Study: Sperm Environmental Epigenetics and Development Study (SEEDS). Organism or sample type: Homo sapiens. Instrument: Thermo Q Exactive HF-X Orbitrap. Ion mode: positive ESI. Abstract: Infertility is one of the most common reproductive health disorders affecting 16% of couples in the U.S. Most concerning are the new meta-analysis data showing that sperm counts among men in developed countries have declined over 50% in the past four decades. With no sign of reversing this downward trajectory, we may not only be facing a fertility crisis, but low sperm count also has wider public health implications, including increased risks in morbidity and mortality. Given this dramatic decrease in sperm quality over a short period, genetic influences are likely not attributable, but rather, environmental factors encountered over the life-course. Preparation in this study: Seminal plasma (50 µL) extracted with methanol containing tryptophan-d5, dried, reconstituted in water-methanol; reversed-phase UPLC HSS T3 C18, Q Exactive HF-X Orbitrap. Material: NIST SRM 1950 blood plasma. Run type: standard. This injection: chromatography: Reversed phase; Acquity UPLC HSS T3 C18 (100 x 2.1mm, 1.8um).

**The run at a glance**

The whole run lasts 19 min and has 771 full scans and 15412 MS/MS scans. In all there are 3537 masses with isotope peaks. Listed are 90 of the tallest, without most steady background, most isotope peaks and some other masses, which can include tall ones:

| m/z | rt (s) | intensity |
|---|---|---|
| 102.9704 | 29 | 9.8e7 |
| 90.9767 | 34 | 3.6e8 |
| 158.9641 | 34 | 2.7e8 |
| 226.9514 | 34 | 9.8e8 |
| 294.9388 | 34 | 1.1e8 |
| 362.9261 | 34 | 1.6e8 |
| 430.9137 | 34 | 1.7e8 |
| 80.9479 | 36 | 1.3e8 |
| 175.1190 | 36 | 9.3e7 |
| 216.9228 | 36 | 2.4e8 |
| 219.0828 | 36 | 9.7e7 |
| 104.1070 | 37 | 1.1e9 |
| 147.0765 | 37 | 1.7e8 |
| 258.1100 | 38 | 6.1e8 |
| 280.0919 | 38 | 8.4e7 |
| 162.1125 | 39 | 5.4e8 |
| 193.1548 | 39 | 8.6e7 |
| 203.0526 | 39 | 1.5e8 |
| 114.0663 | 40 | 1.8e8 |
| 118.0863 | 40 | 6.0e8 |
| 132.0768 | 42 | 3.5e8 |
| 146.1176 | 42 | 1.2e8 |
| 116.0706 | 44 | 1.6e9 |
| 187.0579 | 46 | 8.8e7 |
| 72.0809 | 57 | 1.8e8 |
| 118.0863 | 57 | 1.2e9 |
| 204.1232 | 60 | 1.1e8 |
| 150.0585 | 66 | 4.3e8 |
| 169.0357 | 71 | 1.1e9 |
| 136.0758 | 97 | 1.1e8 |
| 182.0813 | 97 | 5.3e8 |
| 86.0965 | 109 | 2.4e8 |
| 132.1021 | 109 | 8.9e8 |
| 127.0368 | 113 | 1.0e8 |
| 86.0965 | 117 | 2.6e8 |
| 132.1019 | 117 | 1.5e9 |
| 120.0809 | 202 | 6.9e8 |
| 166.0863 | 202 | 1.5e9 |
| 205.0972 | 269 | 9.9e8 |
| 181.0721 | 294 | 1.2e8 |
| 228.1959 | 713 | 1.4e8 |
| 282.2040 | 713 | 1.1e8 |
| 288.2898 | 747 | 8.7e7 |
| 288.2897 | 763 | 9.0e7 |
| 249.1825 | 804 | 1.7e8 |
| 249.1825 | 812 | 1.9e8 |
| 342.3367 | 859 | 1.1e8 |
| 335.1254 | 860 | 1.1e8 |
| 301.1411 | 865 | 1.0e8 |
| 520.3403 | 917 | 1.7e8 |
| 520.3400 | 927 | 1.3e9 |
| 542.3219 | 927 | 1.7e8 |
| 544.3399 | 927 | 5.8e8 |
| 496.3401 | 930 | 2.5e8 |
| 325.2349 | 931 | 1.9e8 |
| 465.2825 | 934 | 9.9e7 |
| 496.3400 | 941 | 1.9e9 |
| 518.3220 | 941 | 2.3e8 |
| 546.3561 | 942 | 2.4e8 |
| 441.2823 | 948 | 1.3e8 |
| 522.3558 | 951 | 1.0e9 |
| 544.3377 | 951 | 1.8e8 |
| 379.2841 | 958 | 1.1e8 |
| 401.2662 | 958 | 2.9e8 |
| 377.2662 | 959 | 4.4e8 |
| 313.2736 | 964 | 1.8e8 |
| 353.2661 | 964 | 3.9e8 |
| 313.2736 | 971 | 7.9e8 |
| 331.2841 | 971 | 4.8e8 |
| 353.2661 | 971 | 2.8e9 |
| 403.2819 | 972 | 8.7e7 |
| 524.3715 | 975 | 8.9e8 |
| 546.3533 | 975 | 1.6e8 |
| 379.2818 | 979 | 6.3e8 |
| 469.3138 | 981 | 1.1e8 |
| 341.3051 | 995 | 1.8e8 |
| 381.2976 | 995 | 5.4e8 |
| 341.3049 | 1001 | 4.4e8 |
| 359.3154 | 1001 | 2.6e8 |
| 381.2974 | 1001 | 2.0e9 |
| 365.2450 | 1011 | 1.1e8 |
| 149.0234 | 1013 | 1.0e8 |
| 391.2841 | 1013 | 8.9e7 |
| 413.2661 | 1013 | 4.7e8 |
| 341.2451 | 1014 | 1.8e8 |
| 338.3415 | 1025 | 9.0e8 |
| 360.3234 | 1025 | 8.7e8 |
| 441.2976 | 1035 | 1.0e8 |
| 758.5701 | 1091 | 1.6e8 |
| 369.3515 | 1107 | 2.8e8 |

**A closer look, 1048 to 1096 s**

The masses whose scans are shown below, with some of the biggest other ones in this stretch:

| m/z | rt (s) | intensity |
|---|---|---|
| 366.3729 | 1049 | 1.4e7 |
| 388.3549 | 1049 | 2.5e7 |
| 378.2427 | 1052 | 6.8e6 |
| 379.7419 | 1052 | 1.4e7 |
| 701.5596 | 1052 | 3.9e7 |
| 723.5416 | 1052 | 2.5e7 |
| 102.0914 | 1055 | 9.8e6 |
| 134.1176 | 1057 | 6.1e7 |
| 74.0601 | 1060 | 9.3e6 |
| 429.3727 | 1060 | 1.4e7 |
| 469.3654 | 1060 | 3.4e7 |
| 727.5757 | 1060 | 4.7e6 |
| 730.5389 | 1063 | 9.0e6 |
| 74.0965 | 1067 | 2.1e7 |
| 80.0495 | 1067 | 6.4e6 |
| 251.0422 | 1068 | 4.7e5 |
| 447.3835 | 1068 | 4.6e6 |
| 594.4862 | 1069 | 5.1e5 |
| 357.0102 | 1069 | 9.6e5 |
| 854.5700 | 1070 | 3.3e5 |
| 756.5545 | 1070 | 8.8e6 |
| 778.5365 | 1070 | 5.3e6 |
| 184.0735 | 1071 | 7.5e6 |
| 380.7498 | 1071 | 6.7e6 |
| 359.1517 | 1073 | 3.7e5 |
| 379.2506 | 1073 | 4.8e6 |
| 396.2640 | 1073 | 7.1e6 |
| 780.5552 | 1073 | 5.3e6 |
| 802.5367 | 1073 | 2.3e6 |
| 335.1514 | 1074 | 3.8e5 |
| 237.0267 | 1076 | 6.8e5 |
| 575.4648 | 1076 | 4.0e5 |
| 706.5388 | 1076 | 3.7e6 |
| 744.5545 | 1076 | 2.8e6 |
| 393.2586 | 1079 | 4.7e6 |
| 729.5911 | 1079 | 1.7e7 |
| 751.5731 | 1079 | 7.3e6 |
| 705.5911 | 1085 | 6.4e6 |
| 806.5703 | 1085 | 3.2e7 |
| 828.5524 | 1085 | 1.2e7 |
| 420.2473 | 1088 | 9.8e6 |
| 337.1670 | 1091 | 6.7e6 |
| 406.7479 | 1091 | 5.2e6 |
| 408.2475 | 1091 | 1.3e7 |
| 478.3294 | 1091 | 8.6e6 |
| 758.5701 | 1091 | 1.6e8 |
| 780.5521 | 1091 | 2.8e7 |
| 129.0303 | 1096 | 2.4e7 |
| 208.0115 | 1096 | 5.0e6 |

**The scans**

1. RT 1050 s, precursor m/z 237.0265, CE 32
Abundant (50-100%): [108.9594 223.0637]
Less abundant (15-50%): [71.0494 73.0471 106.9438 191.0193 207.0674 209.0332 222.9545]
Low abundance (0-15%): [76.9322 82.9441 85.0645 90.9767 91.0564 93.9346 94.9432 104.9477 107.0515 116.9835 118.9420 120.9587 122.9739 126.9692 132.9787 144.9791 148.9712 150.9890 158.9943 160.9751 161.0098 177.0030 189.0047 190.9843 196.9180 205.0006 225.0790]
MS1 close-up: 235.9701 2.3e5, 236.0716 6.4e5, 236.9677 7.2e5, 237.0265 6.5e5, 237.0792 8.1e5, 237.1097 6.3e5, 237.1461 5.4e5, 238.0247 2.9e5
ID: Fragments with one fitting formula: 85.0645 C5H9O+, 71.0494 C4H7O+. No formula scored well. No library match. The spectrum may be mixed.

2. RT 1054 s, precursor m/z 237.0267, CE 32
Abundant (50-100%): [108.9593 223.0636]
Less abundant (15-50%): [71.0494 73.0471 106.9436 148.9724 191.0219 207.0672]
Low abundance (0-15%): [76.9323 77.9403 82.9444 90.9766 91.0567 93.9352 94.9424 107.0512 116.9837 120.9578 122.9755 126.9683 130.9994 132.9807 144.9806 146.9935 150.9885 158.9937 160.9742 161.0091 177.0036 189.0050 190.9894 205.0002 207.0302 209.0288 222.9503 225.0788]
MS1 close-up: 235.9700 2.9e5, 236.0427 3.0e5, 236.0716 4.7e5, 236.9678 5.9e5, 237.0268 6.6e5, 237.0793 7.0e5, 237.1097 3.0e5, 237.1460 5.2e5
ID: Fragments with one fitting formula: 71.0494 C4H7O+. No formula scored well. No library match. The spectrum may be mixed.

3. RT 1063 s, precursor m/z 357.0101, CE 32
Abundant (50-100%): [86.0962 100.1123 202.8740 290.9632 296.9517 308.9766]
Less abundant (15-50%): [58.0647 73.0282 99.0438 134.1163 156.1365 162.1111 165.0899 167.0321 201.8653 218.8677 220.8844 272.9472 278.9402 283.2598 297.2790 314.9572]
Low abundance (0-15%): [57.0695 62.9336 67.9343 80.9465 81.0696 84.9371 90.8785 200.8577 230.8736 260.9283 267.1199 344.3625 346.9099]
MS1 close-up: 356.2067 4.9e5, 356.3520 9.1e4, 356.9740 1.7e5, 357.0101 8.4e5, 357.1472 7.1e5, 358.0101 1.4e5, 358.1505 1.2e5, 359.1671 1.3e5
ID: Reads as inorganic or metal-containing ion. The spectrum may be mixed.

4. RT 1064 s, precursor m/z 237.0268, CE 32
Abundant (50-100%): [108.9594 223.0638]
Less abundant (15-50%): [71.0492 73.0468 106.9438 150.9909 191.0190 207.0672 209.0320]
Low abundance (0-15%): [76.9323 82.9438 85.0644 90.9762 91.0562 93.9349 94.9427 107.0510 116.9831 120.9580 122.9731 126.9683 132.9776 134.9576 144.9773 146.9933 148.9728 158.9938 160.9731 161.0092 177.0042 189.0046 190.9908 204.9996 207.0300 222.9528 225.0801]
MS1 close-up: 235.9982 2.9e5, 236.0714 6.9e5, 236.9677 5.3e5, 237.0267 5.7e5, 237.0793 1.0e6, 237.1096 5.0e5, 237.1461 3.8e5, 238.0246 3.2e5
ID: Fragments with one fitting formula: 85.0644 C5H9O+, 71.0492 C4H7O+. No formula scored well. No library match. The spectrum may be mixed.

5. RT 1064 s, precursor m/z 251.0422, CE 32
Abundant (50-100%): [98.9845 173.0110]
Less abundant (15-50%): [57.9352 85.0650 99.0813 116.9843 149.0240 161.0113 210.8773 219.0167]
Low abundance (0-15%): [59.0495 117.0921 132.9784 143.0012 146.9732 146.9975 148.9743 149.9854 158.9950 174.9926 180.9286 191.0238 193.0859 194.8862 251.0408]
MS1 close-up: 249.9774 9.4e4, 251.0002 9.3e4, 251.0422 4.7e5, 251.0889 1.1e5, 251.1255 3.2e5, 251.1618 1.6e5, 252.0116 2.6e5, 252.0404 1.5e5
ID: Mass differences fit CH4O to 219.0167. Fragments with one fitting formula: 85.0650 C5H9O+, 59.0495 C3H7O+. No formula scored well. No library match. The spectrum may be mixed.

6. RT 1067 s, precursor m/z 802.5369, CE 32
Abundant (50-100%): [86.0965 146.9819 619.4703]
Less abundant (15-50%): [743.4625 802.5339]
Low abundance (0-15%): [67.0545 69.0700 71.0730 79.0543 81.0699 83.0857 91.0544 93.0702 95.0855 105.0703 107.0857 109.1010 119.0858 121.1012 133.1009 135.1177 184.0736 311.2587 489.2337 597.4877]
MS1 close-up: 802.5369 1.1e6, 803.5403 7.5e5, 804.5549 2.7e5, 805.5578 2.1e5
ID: Lipid PC 36:5 (C44H78NO8P, [M+Na]+); chains and positions are not fixed.
Peak assignments:
- 802.5339 C44H78NNaO8P+ precursor
- 743.4625 C41H69NaO8P+ (C3H9N lost)
- 311.2587 C19H35O3+
- 146.9819 C2H5NaO4P+
- 121.1012 C9H13+
- 119.0858 C9H11+
- 105.0703 C8H9+
- 95.0855 C7H11+
- 93.0702 C7H9+
- 91.0544 C7H7+
- 86.0965 C5H12N+
- 81.0699 C6H9+
- 79.0543 C6H7+
- 69.0700 C5H9+
- 67.0545 C5H7+

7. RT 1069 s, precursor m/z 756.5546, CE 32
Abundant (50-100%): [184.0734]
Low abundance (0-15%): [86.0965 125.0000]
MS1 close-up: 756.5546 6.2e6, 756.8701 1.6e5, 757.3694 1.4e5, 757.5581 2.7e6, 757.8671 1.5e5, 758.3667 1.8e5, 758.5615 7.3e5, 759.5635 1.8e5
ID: C42H79NO8P+; most likely C42H78NO8P as [M+H]+. No structure assigned. Class: Glycerophospholipids.
Peak assignments:
- 184.0734 C5H15NO4P+
- 125.0000 C2H6O4P+
- 86.0965 C5H12N+

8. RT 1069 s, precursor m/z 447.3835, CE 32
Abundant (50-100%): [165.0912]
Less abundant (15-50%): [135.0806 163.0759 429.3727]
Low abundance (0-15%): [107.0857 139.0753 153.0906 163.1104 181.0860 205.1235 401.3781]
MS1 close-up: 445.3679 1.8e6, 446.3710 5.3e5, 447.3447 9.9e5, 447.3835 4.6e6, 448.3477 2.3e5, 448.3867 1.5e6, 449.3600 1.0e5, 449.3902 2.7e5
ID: Composition C29H51O3+; not identified further. Class: Prenol lipids.
Peak assignments:
- 429.3727 C29H49O2+ (H2O lost)
- 181.0860 C10H13O3+
- 165.0912 C10H13O2+
- 163.0759 C10H11O2+
- 135.0806 C9H11O+
- 107.0857 C8H11+

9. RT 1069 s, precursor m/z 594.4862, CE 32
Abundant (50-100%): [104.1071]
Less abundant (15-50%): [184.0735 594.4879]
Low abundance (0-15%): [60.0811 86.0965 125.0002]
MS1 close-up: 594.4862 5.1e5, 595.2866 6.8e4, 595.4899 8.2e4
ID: Composition C32H69NO6P+; not identified further. Class: Glycerophospholipids.
Peak assignments:
- 594.4879 C32H69NO6P+ precursor
- 184.0735 C5H15NO4P+
- 125.0002 C2H6O4P+
- 104.1071 C5H14NO+
- 86.0965 C5H12N+

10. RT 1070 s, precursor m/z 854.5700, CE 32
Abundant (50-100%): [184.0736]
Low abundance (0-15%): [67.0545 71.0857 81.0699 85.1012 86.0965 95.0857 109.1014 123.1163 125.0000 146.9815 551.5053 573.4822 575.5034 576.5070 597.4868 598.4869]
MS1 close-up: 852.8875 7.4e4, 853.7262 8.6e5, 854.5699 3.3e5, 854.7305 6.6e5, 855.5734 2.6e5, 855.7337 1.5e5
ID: Probably PC 42:10, C50H80NO8P, as [M+H]+. The spectrum may be mixed.
Peak assignments:
- 575.5034 C37H67O4+
- 551.5053 C35H67O4+
- 184.0736 C5H15NO4P+
- 125.0000 C2H6O4P+
- 109.1014 C8H13+
- 95.0857 C7H11+
- 86.0965 C5H12N+
- 81.0699 C6H9+
- 71.0857 C5H11+
- 67.0545 C5H7+

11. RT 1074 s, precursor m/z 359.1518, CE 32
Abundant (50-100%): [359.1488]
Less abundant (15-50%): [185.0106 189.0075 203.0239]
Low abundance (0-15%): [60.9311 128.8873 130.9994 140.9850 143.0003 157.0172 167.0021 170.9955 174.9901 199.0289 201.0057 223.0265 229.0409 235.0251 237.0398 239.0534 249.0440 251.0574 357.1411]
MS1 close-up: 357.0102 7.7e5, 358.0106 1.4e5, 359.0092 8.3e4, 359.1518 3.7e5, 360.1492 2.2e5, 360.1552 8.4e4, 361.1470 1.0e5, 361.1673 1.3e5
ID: Reads as metal adduct ion.

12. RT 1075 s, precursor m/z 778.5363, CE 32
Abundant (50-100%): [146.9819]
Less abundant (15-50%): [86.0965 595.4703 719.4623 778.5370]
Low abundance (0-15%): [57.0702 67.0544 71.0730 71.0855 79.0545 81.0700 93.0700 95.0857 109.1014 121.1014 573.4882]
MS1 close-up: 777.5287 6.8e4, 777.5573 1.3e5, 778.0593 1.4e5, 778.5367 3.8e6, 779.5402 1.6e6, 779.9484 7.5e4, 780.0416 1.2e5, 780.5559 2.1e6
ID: Comes out with scan 7, and together they fit one molecule, C42H78NO8P, as [M+H]+ there and [M+Na]+ here. The ion is then C42H78NNaO8P+.
Peak assignments:
- 778.5370 C42H78NNaO8P+ precursor
- 719.4623 C39H69NaO8P+ (C3H9N lost)
- 573.4882 C37H65O4+
- 146.9819 C2H5NaO4P+
- 95.0857 C7H11+
- 93.0700 C7H9+
- 86.0965 C5H12N+
- 81.0700 C6H9+
- 67.0544 C5H7+

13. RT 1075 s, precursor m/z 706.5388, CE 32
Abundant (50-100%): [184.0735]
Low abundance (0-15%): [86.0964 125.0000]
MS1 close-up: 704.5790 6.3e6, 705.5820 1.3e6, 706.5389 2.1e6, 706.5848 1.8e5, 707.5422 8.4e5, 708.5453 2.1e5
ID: [M+H]+ of PC 30:0, C38H76NO8P (rule-based lipid annotation).
Peak assignments:
- 184.0735 C5H15NO4P+
- 125.0000 C2H6O4P+
- 86.0964 C5H12N+

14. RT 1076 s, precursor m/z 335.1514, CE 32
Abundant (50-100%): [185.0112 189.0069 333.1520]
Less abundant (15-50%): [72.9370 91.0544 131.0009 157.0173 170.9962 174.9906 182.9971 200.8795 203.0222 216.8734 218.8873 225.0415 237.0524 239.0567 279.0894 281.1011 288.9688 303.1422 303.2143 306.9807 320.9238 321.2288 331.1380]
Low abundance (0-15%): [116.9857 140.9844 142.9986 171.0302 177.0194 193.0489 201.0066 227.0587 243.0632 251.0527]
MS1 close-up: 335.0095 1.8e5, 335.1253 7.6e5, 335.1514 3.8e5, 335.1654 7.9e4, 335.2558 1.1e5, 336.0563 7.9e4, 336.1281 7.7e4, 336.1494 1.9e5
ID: Fragments with one fitting formula: 91.0544 C7H7+. No formula scored well. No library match. The spectrum may be mixed.

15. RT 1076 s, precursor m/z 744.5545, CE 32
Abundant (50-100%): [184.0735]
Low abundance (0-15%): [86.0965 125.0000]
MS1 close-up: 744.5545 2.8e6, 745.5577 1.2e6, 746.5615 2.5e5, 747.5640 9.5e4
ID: C41H79NO8P+; most likely C41H78NO8P as [M+H]+. No structure assigned. Class: Glycerophospholipids.
Peak assignments:
- 184.0735 C5H15NO4P+
- 125.0000 C2H6O4P+
- 86.0965 C5H12N+

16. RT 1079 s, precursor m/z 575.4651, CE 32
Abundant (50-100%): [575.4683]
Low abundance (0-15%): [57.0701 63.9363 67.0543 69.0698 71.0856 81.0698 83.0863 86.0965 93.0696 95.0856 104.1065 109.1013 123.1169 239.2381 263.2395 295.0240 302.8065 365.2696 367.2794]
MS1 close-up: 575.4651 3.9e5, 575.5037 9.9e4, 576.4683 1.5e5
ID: Fragments with one fitting formula: 123.1169 C9H15+, 109.1013 C8H13+, 104.1065 C5H14NO+, 95.0856 C7H11+, 93.0696 C7H9+, 86.0965 C5H12N+, 81.0698 C6H9+, 71.0856 C5H11+, 69.0698 C5H9+, 67.0543 C5H7+, 57.0701 C4H9+. No formula scored well. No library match.

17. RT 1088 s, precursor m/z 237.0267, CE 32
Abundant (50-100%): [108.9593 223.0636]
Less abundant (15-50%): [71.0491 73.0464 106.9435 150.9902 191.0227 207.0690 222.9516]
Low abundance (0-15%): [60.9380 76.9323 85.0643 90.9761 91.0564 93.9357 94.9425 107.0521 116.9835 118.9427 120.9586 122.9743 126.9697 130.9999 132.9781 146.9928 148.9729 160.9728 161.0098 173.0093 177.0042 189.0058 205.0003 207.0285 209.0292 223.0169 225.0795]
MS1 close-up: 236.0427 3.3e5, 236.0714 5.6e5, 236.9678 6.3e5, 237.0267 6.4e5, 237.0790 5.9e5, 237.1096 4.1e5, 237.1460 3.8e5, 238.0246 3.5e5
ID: Fragments with one fitting formula: 71.0491 C4H7O+. No formula scored well. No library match. The spectrum may be mixed.

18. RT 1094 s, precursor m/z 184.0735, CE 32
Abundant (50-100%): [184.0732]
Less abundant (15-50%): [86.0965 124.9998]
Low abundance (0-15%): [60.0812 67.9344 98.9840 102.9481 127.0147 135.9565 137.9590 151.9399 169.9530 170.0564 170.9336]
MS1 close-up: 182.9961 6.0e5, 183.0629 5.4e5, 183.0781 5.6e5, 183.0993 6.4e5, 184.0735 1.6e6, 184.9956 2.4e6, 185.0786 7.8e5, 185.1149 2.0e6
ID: Mass differences fit C3H9N to 124.9998, H3PO4 to 86.0965. Fragments with one fitting formula: 170.0564 C6H8N3O3+, 86.0965 C5H12N+, 60.0812 C3H10N+. No formula scored well. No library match.

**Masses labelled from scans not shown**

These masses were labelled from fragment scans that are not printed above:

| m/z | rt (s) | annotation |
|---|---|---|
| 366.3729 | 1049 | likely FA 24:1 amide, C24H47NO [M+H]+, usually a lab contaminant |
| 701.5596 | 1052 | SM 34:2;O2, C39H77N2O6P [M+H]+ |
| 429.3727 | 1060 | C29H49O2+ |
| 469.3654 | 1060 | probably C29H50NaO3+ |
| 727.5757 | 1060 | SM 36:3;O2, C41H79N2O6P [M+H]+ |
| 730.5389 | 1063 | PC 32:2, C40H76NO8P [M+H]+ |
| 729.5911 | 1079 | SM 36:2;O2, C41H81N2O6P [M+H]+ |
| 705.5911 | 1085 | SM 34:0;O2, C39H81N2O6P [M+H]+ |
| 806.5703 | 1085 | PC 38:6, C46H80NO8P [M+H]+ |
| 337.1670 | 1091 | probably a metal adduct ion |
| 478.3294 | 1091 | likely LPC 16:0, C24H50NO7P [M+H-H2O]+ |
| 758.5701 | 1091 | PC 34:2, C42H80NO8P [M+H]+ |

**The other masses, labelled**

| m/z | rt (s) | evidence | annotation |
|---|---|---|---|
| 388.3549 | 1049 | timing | probably [M+Na]+ of the molecule that gives 366.3729 (likely FA 24:1 amide), usually a lab contaminant |
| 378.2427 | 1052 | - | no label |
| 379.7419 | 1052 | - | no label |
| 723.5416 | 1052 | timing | probably [M+Na]+ of the molecule that gives 701.5596 (SM 34:2;O2) |
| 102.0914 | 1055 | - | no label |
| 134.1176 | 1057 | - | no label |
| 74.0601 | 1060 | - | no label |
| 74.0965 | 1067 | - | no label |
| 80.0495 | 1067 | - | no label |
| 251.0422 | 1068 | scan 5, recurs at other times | no label (perhaps background, or a peak's tail) |
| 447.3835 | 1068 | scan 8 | C29H51O3+ |
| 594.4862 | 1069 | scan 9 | C32H69NO6P+ |
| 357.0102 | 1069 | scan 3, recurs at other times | probably an inorganic or metal-containing ion (perhaps background, or a peak's tail) |
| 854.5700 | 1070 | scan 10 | likely PC 42:10, C50H80NO8P [M+H]+ (the spectrum may be mixed) |
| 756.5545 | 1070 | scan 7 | probably C42H78NO8P [M+H]+ |
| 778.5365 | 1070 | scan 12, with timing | probably [M+Na]+ of the molecule that gives 756.5545 (C42H78NO8P) |
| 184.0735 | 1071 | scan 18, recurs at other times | no label (perhaps background, or a peak's tail) |
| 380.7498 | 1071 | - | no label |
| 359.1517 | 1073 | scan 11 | probably a metal adduct ion |
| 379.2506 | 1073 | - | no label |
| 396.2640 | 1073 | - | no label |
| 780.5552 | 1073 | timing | probably [M+H]+ of the molecule that gives 802.5367 (PC 36:5) |
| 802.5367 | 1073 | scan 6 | PC 36:5, C44H78NO8P [M+Na]+ |
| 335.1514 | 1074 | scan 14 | no label |
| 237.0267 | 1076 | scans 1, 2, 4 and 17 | no label |
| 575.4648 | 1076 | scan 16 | no label |
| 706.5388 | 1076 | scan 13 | PC 30:0, C38H76NO8P [M+H]+ |
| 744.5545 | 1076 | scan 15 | probably C41H78NO8P [M+H]+ |
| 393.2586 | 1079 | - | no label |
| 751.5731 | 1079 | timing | probably [M+Na]+ of the molecule that gives 729.5911 (SM 36:2;O2) |
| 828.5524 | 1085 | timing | probably [M+Na]+ of the molecule that gives 806.5703 (PC 38:6) |
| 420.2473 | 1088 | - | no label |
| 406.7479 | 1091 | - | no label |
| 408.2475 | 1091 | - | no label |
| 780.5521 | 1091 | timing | probably [M+Na]+ of the molecule that gives 758.5701 (PC 34:2) |
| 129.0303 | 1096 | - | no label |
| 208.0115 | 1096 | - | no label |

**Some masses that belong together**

- At 1049 s, 2 masses probably come from one molecule, likely FA 24:1 amide (C24H47NO), usually a lab contaminant: 366.3729 [M+H]+ and 388.3549 [M+Na]+.
- At 1052 s, 2 masses probably come from one molecule, SM 34:2;O2 (C39H77N2O6P): 701.5596 [M+H]+ and 723.5416 [M+Na]+.
- At 1070 s, 2 masses probably come from one molecule, C42H78NO8P: 756.5545 [M+H]+ and 778.5365 [M+Na]+.
- At 1073 s, 2 masses probably come from one molecule, PC 36:5 (C44H78NO8P): 802.5367 [M+Na]+ and 780.5552 [M+H]+.
- At 1079 s, 2 masses probably come from one molecule, SM 36:2;O2 (C41H81N2O6P): 729.5911 [M+H]+ and 751.5731 [M+Na]+.
- At 1085 s, 2 masses probably come from one molecule, PC 38:6 (C46H80NO8P): 806.5703 [M+H]+ and 828.5524 [M+Na]+.
- At 1091 s, 2 masses probably come from one molecule, PC 34:2 (C42H80NO8P): 758.5701 [M+H]+ and 780.5521 [M+Na]+.